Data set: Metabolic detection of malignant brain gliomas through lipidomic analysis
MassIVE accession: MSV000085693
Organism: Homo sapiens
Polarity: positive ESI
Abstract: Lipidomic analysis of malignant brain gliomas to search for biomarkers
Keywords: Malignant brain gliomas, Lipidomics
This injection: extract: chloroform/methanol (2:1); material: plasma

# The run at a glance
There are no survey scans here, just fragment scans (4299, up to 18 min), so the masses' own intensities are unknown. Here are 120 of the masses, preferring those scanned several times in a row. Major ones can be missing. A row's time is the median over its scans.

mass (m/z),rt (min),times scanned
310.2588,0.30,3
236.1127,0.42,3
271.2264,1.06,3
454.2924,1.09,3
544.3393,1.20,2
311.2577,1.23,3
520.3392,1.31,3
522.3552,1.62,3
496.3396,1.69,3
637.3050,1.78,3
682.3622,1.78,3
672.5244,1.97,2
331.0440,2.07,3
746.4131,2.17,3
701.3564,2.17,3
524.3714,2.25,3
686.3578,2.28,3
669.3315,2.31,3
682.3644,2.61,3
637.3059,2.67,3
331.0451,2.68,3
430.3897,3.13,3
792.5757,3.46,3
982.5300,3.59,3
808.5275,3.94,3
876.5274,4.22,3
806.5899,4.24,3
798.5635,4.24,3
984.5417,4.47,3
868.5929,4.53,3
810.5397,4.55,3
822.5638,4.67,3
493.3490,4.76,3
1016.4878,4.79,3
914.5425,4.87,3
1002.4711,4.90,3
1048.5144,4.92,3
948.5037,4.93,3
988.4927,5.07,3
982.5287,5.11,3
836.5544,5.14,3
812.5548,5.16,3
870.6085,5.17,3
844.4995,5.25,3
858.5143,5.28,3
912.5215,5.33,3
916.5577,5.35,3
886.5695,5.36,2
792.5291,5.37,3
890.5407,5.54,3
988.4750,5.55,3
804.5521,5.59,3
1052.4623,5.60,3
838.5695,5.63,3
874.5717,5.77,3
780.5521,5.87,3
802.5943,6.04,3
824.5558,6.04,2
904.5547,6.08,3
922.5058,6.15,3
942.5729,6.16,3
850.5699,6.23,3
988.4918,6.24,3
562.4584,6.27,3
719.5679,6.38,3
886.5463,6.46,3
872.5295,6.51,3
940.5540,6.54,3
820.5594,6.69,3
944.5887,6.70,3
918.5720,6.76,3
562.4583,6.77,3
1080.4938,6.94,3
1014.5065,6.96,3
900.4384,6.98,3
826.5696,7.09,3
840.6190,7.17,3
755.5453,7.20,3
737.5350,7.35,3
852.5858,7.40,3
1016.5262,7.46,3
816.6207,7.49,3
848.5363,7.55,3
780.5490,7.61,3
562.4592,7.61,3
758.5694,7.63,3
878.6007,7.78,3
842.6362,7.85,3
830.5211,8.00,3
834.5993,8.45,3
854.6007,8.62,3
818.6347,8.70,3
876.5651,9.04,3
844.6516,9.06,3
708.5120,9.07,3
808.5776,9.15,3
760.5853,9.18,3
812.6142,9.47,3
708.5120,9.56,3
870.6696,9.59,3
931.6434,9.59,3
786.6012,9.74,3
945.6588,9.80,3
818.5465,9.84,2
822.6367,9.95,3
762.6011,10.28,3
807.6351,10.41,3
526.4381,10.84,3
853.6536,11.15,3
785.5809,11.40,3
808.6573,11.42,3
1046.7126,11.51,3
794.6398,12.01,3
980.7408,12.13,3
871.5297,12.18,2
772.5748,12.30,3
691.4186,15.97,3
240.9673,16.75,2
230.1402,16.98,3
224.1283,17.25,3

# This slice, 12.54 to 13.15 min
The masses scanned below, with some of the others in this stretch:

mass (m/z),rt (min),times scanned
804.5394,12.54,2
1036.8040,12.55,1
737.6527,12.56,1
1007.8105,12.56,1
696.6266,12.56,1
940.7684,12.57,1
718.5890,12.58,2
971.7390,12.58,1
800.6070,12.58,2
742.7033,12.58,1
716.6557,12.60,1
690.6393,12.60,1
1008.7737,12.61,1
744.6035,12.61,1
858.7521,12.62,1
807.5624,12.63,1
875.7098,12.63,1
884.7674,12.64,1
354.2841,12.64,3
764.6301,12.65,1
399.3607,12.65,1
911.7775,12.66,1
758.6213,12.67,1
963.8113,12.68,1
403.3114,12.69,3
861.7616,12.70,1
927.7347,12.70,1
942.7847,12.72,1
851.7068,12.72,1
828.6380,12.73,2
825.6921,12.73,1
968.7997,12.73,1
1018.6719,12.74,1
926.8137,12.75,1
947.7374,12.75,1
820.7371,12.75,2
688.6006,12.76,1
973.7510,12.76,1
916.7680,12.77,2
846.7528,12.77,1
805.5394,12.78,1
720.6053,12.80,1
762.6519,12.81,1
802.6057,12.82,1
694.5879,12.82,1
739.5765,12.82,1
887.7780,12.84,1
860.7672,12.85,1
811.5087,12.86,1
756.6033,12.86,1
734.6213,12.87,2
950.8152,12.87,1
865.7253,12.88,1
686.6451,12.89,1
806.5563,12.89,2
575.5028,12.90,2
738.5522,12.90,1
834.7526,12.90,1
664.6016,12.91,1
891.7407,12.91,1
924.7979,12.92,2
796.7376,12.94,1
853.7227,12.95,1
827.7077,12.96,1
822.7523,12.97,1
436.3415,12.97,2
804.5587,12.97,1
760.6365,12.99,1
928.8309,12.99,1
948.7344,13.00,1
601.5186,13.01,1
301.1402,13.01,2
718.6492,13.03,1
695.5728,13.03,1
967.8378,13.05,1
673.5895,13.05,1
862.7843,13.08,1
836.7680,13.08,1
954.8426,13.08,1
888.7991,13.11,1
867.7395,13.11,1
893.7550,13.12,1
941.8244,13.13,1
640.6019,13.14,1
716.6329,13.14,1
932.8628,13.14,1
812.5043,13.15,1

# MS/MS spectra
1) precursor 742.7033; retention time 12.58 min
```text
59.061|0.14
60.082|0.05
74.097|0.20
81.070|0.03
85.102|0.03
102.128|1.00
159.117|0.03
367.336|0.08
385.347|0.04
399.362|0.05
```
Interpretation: Small ions: 102.128 C6H16N+, 74.097 C4H12N+, 59.061 C2H7N2+.

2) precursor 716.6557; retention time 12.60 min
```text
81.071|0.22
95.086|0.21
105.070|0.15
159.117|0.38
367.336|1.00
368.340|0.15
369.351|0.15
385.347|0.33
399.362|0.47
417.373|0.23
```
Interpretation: Ion C46H86NO4+, likely [M+NH4]+ of C46H82O4; structure open. Confidence 0.99.
Fragment ions:
- 81.071: C6H9+
- 95.086: C7H11+
- 105.070: C8H9+
- 159.117: C12H15+
- 367.336: C27H43+
- 369.351: C27H45+
- 385.347: C27H45O+
- 399.362: C28H47O+
- 417.373: C28H49O2+

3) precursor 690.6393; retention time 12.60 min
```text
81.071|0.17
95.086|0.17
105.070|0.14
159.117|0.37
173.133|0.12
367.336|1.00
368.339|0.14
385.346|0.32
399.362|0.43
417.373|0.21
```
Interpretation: Ion C44H84NO4+, likely [M+NH4]+ of C44H80O4; structure open. Confidence 0.97.
Fragment ions:
- 81.071: C6H9+
- 95.086: C7H11+
- 105.070: C8H9+
- 159.117: C12H15+
- 173.133: C13H17+
- 367.336: C27H43+
- 417.373: C28H49O2+

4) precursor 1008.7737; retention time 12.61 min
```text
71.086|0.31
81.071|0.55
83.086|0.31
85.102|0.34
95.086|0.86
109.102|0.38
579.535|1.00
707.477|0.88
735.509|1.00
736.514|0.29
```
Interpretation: Small ions: 109.102 C8H13+, 95.086 C7H11+, 85.102 C6H13+, 83.086 C6H11+, 81.071 C6H9+, 71.086 C5H11+.

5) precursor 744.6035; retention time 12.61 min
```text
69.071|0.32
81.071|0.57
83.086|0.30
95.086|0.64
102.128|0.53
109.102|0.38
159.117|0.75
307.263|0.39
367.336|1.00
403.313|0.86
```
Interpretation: Small ions: 159.117 C12H15+, 109.102 C8H13+, 102.128 C6H16N+, 95.086 C7H11+, 83.086 C6H11+, 81.071 C6H9+, 69.071 C5H9+.

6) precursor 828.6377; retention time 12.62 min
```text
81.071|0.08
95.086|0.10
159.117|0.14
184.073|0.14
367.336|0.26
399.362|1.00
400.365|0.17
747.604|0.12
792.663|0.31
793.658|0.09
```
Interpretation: Mass differences fit HCl to 792.663. Small ions: 95.086 C7H11+, 81.071 C6H9+.

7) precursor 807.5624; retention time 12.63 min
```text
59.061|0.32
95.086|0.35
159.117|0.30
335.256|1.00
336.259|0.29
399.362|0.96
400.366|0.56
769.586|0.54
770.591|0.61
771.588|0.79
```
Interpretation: Mass differences fit HCl to 771.588. Small ions: 159.117 C12H15+, 95.086 C7H11+, 59.061 C2H7N2+.

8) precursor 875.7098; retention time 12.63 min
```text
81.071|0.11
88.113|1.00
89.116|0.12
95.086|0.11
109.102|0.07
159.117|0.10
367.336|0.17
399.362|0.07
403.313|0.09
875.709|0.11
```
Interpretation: Composition C55H96NaO6+; not identified further. A better scan would help confirm this. Some main peaks are unassigned, so the spectrum may be mixed.

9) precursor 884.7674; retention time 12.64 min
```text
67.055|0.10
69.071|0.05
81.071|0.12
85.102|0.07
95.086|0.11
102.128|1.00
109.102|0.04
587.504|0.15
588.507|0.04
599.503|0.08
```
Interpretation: Composition C56H102NO6+; not identified further. Confidence 1.00.
Fragment ions:
- 67.055: C5H7+
- 69.071: C5H9+
- 81.071: C6H9+
- 85.102: C6H13+
- 95.086: C7H11+
- 109.102: C8H13+
- 587.504: C38H67O4+
- 599.503: C39H67O4+

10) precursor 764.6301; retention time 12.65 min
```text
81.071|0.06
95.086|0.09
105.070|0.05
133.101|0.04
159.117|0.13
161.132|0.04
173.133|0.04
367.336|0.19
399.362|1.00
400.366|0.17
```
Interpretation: Small ions: 159.117 C12H15+, 105.070 C8H9+, 95.086 C7H11+, 81.071 C6H9+.

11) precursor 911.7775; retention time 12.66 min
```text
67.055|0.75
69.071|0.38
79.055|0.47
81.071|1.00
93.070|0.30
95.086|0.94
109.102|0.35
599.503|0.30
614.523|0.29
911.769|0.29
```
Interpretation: Composition C57H103N2O6+; not identified further. This ion alone may not settle the call. Confidence 0.91.
Fragment ions:
- 67.055: C5H7+
- 69.071: C5H9+
- 79.055: C6H7+
- 81.071: C6H9+
- 93.070: C7H9+
- 95.086: C7H11+
- 109.102: C8H13+

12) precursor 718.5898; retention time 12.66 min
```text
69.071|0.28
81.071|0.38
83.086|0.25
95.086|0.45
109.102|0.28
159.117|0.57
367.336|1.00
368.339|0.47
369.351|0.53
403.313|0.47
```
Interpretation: Small ions: 159.117 C12H15+, 109.102 C8H13+, 95.086 C7H11+, 83.086 C6H11+, 81.071 C6H9+, 69.071 C5H9+.

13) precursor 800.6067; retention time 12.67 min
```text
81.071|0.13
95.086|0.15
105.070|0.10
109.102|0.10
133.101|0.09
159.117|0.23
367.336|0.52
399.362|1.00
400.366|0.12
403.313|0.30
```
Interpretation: Small ions: 159.117 C12H15+, 133.101 C10H13+, 109.102 C8H13+, 105.070 C8H9+, 95.086 C7H11+, 81.071 C6H9+.

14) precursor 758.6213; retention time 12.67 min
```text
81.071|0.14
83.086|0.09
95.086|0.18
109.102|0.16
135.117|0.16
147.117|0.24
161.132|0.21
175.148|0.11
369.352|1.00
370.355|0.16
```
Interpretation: Small ions: 161.132 C12H17+, 147.117 C11H15+, 135.117 C10H15+, 109.102 C8H13+, 95.086 C7H11+, 83.086 C6H11+, 81.071 C6H9+.

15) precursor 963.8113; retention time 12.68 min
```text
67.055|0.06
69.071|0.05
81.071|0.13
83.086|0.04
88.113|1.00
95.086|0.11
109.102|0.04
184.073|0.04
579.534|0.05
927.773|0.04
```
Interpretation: Composition C61H107N2O6+; not identified further. This ion alone may not settle the call. Confidence 0.98.
Fragment ions:
- 67.055: C5H7+
- 69.071: C5H9+
- 81.071: C6H9+
- 88.113: C5H14N+
- 95.086: C7H11+
- 579.534: C37H71O4+

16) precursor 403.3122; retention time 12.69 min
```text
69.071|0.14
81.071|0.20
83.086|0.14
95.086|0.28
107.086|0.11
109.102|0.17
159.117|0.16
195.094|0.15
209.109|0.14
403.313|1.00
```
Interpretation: Candidate ion formulas, none certain: C27H44Cl+ 0.09. Small ions: 109.102 C8H13+, 107.086 C8H11+, 95.086 C7H11+, 83.086 C6H11+, 81.071 C6H9+, 69.071 C5H9+.

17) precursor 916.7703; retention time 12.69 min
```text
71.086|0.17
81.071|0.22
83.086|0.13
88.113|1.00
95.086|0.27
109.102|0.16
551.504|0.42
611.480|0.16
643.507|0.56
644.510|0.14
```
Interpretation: Small ions: 109.102 C8H13+, 95.086 C7H11+, 88.113 C5H14N+, 83.086 C6H11+, 81.071 C6H9+, 71.086 C5H11+.

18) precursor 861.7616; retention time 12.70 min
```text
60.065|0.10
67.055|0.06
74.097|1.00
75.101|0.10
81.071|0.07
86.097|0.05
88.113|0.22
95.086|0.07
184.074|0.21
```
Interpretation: Tentative composition C53H101N2O6+. This ion alone may not settle the call. Confidence 0.72.
Fragment ions:
- 67.055: C5H7+
- 74.097: C4H12N+
- 81.071: C6H9+
- 86.097: C5H12N+
- 88.113: C5H14N+
- 95.086: C7H11+

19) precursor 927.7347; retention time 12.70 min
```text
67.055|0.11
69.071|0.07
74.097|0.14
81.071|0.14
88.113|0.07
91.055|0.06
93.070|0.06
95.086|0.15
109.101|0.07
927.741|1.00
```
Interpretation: Tentative composition C59H100NaO6+.
Fragment ions:
- 67.055: C5H7+
- 69.071: C5H9+
- 81.071: C6H9+
- 91.055: C7H7+
- 93.070: C7H9+
- 95.086: C7H11+
- 109.101: C8H13+
- 927.741: precursor

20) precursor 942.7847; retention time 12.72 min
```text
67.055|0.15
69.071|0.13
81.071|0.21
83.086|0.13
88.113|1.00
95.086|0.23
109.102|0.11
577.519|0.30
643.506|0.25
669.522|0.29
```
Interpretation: Tentative composition C57H109KNO6+. This ion alone may not settle the call. Confidence 0.56.
Fragment ions:
- 67.055: C5H7+
- 69.071: C5H9+
- 81.071: C6H9+
- 83.086: C6H11+
- 88.113: C5H14N+
- 95.086: C7H11+
- 109.102: C8H13+
- 577.519: C37H69O4+
- 643.506: C39H72KO4+
- 669.522: C41H74KO4+

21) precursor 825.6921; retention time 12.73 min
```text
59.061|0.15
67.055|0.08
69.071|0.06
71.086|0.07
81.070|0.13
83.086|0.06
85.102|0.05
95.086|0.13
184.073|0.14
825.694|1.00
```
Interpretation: Small ions: 95.086 C7H11+, 85.102 C6H13+, 83.086 C6H11+, 81.070 C6H9+, 71.086 C5H11+, 69.071 C5H9+, 67.055 C5H7+, 59.061 C2H7N2+.

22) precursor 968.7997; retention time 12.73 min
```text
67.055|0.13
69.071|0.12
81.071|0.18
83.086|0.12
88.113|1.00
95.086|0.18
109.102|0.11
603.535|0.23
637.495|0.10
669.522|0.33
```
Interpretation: Small ions: 109.102 C8H13+, 95.086 C7H11+, 88.113 C5H14N+, 83.086 C6H11+, 81.071 C6H9+, 69.071 C5H9+, 67.055 C5H7+.

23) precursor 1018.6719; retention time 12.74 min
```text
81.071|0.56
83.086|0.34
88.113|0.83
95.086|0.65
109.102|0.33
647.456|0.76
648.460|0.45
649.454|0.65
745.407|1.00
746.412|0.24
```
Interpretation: Small ions: 109.102 C8H13+, 95.086 C7H11+, 88.113 C5H14N+, 83.086 C6H11+, 81.071 C6H9+.

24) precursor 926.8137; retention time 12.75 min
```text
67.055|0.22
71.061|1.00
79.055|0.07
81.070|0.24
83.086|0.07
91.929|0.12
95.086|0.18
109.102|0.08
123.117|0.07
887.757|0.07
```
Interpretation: Tentative composition C59H106NO6+. The selected precursor is its M+2 isotope peak.

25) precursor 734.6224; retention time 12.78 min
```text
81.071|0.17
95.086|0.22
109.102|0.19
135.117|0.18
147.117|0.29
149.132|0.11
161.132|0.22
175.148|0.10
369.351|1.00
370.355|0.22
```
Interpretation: Candidate ion formulas, none certain: C52H80NO+ 0.12. Small ions: 161.132 C12H17+, 149.132 C11H17+, 147.117 C11H15+, 135.117 C10H15+, 109.102 C8H13+, 95.086 C7H11+, 81.071 C6H9+.

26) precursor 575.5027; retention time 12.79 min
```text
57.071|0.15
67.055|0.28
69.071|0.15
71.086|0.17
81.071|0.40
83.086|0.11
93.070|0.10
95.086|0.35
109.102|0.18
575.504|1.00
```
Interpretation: Composition C37H67O4+; not identified further. Confidence 1.00.
Fragment ions:
- 57.071: C4H9+
- 67.055: C5H7+
- 69.071: C5H9+
- 71.086: C5H11+
- 81.071: C6H9+
- 83.086: C6H11+
- 93.070: C7H9+
- 95.086: C7H11+
- 109.102: C8H13+
- 575.504: precursor

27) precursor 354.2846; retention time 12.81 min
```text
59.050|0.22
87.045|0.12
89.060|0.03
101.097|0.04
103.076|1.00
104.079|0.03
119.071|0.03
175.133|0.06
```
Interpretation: Ion C17H40NO6+, likely [M+NH4]+ of C17H36O6; structure open. Confidence 0.95.
Fragment ions:
- 59.050: C3H7O+
- 87.045: C4H7O2+
- 103.076: C5H11O2+
- 175.133: C9H19O3+
Possible structures for C17H36O6 [M+NH4]+ (probability):
- 0.42 CCCCOCCOCCOCOCCOCCOCCCC
- 0.58 something else

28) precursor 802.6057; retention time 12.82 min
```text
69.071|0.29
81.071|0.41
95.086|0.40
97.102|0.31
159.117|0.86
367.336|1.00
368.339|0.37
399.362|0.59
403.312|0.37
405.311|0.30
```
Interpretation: Small ions: 159.117 C12H15+, 97.102 C7H13+, 95.086 C7H11+, 81.071 C6H9+, 69.071 C5H9+.

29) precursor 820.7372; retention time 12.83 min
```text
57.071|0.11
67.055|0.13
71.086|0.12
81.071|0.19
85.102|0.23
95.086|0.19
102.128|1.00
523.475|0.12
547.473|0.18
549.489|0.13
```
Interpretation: Composition C51H98NO6+; not identified further. Confidence 0.99. Class: Glycerolipids.
Fragment ions:
- 57.071: C4H9+
- 67.055: C5H7+
- 71.086: C5H11+
- 81.071: C6H9+
- 85.102: C6H13+
- 95.086: C7H11+
- 523.475: C33H63O4+
- 547.473: C35H63O4+
- 549.489: C35H65O4+

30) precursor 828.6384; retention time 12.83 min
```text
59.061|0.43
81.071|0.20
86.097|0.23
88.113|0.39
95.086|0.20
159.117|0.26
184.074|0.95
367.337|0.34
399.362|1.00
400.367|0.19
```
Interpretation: Small ions: 95.086 C7H11+, 88.113 C5H14N+, 86.097 C5H12N+, 81.071 C6H9+, 59.061 C2H7N2+.

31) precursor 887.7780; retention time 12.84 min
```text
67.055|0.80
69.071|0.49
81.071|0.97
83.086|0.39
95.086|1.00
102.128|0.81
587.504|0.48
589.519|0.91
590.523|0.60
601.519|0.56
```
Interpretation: Composition C55H103N2O6+; not identified further. This ion alone may not settle the call. Confidence 0.95.
Fragment ions:
- 67.055: C5H7+
- 69.071: C5H9+
- 81.071: C6H9+
- 83.086: C6H11+
- 95.086: C7H11+
- 102.128: C6H16N+

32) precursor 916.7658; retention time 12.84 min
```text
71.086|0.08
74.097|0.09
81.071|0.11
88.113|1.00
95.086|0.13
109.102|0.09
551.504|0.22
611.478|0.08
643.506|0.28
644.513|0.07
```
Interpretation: Small ions: 109.102 C8H13+, 95.086 C7H11+, 88.113 C5H14N+, 81.071 C6H9+, 74.097 C4H12N+, 71.086 C5H11+.

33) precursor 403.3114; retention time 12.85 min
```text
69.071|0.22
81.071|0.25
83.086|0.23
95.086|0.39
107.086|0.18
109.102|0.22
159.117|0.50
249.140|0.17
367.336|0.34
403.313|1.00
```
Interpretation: Candidate ion formulas, none certain: C27H44Cl+ 0.09. Mass differences fit HCl to 367.336. Small ions: 159.117 C12H15+, 109.102 C8H13+, 107.086 C8H11+, 95.086 C7H11+, 83.086 C6H11+, 81.071 C6H9+, 69.071 C5H9+.

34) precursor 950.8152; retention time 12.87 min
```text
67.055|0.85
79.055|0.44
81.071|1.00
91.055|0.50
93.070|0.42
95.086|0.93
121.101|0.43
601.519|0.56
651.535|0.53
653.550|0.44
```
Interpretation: Level 3: TG 58:7 | C61H104O6 | [M+NH4]+.
Fragment ions:
- 67.055: C5H7+
- 79.055: C6H7+
- 81.071: C6H9+
- 91.055: C7H7+
- 93.070: C7H9+
- 95.086: C7H11+
- 121.101: C9H13+
- 601.519: C39H69O4+
- 651.535: C43H71O4+
- 653.550: C43H73O4+

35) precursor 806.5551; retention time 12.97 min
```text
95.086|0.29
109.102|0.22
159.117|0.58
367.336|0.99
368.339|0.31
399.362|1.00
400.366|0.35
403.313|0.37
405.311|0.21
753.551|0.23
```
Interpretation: Small ions: 159.117 C12H15+, 109.102 C8H13+, 95.086 C7H11+.

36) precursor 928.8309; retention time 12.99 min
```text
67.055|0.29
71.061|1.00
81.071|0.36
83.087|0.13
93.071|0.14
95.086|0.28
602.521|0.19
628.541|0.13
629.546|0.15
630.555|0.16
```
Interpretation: Small ions: 95.086 C7H11+, 93.071 C7H9+, 83.087 C6H11+, 81.071 C6H9+, 71.061 C3H7N2+, 67.055 C5H7+.

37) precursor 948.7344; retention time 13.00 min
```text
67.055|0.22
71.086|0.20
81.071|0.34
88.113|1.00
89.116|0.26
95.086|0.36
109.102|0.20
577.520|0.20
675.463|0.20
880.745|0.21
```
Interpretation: Small ions: 109.102 C8H13+, 95.086 C7H11+, 88.113 C5H14N+, 81.071 C6H9+, 71.086 C5H11+, 67.055 C5H7+.

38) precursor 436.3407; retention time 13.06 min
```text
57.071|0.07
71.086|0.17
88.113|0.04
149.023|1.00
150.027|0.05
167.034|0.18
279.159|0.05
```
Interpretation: Ion C26H46NO4+, likely [M+NH4]+ of C26H42O4; structure open. Confidence 0.93. Class: Benzene and substituted derivatives.
Fragment ions:
- 57.071: C4H9+
- 71.086: C5H11+
- 149.023: C8H5O3+
- 167.034: C8H7O4+
- 279.159: C16H23O4+ (C10H23N lost)
Possible structures for C26H42O4 [M+NH4]+ (probability):
- 0.11 Dinonyl phthalate, CCCCCCCCCOC(=O)c1ccccc1C(=O)OCCCCCCCCC
- 0.05 Octyl decyl phthalate, CCCCCCCCCCOC(=O)c1ccccc1C(=O)OCCCCCCCC
- 0.04 1-O-heptyl 2-O-undecyl benzene-1,2-dicarboxylate, CCCCCCCCCCCOC(=O)c1ccccc1C(=O)OCCCCCCC
- 0.03 bis(2-ethylheptyl) benzene-1,2-dicarboxylate, CCCCCC(CC)COC(=O)c1ccccc1C(=O)OCC(CC)CCCCC
- 0.77 something else

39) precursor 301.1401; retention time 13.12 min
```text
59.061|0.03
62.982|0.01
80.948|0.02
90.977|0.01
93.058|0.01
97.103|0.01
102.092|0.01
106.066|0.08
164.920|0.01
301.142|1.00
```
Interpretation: Tentative composition C16H22NaO4+. A better scan would help confirm this.

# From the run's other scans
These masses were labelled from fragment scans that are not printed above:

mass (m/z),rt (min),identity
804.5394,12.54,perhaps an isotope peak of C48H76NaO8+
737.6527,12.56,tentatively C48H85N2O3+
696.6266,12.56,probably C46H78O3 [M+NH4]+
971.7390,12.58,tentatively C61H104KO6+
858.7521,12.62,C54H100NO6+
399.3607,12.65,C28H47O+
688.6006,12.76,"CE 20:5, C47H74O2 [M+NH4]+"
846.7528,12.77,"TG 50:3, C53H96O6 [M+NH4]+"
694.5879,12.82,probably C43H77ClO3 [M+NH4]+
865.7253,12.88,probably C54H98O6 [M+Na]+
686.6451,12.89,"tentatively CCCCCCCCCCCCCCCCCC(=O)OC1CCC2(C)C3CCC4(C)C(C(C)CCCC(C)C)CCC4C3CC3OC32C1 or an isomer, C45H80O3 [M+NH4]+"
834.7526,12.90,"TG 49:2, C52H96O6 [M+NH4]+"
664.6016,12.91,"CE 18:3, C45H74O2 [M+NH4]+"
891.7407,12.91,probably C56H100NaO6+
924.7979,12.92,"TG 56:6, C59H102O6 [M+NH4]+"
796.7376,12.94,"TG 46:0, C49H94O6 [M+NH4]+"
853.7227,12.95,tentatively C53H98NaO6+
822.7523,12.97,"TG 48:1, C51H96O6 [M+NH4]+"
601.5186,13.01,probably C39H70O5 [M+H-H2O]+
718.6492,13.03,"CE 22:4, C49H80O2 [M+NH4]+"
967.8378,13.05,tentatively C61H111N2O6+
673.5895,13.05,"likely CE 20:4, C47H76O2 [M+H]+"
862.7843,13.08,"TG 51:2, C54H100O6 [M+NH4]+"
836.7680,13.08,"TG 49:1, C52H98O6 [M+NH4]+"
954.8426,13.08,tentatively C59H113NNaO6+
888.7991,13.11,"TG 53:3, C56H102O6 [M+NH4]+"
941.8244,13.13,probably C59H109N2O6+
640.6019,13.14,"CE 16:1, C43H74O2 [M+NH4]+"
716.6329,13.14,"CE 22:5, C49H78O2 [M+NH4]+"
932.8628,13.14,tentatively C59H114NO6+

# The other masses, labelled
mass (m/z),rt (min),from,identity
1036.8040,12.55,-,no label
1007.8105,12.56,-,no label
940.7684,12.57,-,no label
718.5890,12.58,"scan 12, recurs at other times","no label (perhaps background, or a peak's tail)"
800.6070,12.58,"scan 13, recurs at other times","no label (perhaps background, or a peak's tail)"
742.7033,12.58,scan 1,no label
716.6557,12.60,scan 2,probably C46H82O4 [M+NH4]+
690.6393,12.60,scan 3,probably C44H80O4 [M+NH4]+
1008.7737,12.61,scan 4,no label
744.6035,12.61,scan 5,no label
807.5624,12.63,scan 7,no label
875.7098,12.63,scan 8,probably C55H96NaO6+ (the spectrum may be mixed)
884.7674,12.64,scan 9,C56H102NO6+
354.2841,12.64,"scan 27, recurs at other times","probably C17H36O6 [M+NH4]+ (perhaps background, or a peak's tail)"
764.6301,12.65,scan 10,no label
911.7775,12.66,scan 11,probably C57H103N2O6+
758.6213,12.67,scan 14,no label
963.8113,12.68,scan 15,probably C61H107N2O6+
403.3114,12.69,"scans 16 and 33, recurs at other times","no label (perhaps background, or a peak's tail)"
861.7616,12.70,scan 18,tentatively C53H101N2O6+
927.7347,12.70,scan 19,tentatively C59H100NaO6+
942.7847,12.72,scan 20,tentatively C57H109KNO6+
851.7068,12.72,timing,probably [M+Na]+ of the molecule that gives 846.7528 (TG 50:3)
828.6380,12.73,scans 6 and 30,no label
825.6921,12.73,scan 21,no label
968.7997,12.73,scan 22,no label
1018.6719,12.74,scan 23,no label
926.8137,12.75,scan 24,perhaps an isotope peak of C59H106NO6+
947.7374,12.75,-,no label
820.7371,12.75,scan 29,C51H98NO6+
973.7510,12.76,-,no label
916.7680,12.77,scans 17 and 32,no label
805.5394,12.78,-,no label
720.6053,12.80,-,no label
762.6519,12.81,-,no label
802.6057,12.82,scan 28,no label
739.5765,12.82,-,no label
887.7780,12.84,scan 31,probably C55H103N2O6+
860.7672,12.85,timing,probably [M+NH4]+ of the molecule that gives 865.7253 (C54H98O6)
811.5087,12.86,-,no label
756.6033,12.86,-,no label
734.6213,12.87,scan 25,no label
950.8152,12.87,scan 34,"TG 58:7, C61H104O6 [M+NH4]+"
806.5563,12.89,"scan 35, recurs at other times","no label (perhaps background, or a peak's tail)"
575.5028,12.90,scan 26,C37H67O4+
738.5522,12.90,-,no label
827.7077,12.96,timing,probably [M+Na]+ of the molecule that gives 822.7523 (TG 48:1)
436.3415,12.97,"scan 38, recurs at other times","probably C26H42O4 [M+NH4]+ (perhaps background, or a peak's tail)"
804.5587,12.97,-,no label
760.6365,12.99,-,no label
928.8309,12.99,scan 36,no label
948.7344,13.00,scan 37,no label
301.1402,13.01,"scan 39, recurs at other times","tentatively C16H22NaO4+ (perhaps background, or a peak's tail)"
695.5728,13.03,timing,probably [M+Na]+ of the molecule that gives 673.5895 (likely CE 20:4)
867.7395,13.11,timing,probably [M+Na]+ of the molecule that gives 862.7843 (TG 51:2)
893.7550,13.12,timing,probably [M+Na]+ of the molecule that gives 888.7991 (TG 53:3)
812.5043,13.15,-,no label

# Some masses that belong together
- At 12.77 min, 2 masses probably come from one molecule, TG 50:3 (C53H96O6): 846.7528 [M+NH4]+ and 851.7068 [M+Na]+.
- At 12.88 min, 2 masses probably come from one molecule, C54H98O6: 865.7253 [M+Na]+ and 860.7672 [M+NH4]+.
- At 12.97 min, 2 masses probably come from one molecule, TG 48:1 (C51H96O6): 822.7523 [M+NH4]+ and 827.7077 [M+Na]+.
- At 13.05 min, 2 masses probably come from one molecule, likely CE 20:4 (C47H76O2): 673.5895 [M+H]+ and 695.5728 [M+Na]+.
- At 13.08 min, 2 masses probably come from one molecule, TG 51:2 (C54H100O6): 862.7843 [M+NH4]+ and 867.7395 [M+Na]+.
- At 13.11 min, 2 masses probably come from one molecule, TG 53:3 (C56H102O6): 888.7991 [M+NH4]+ and 893.7550 [M+Na]+.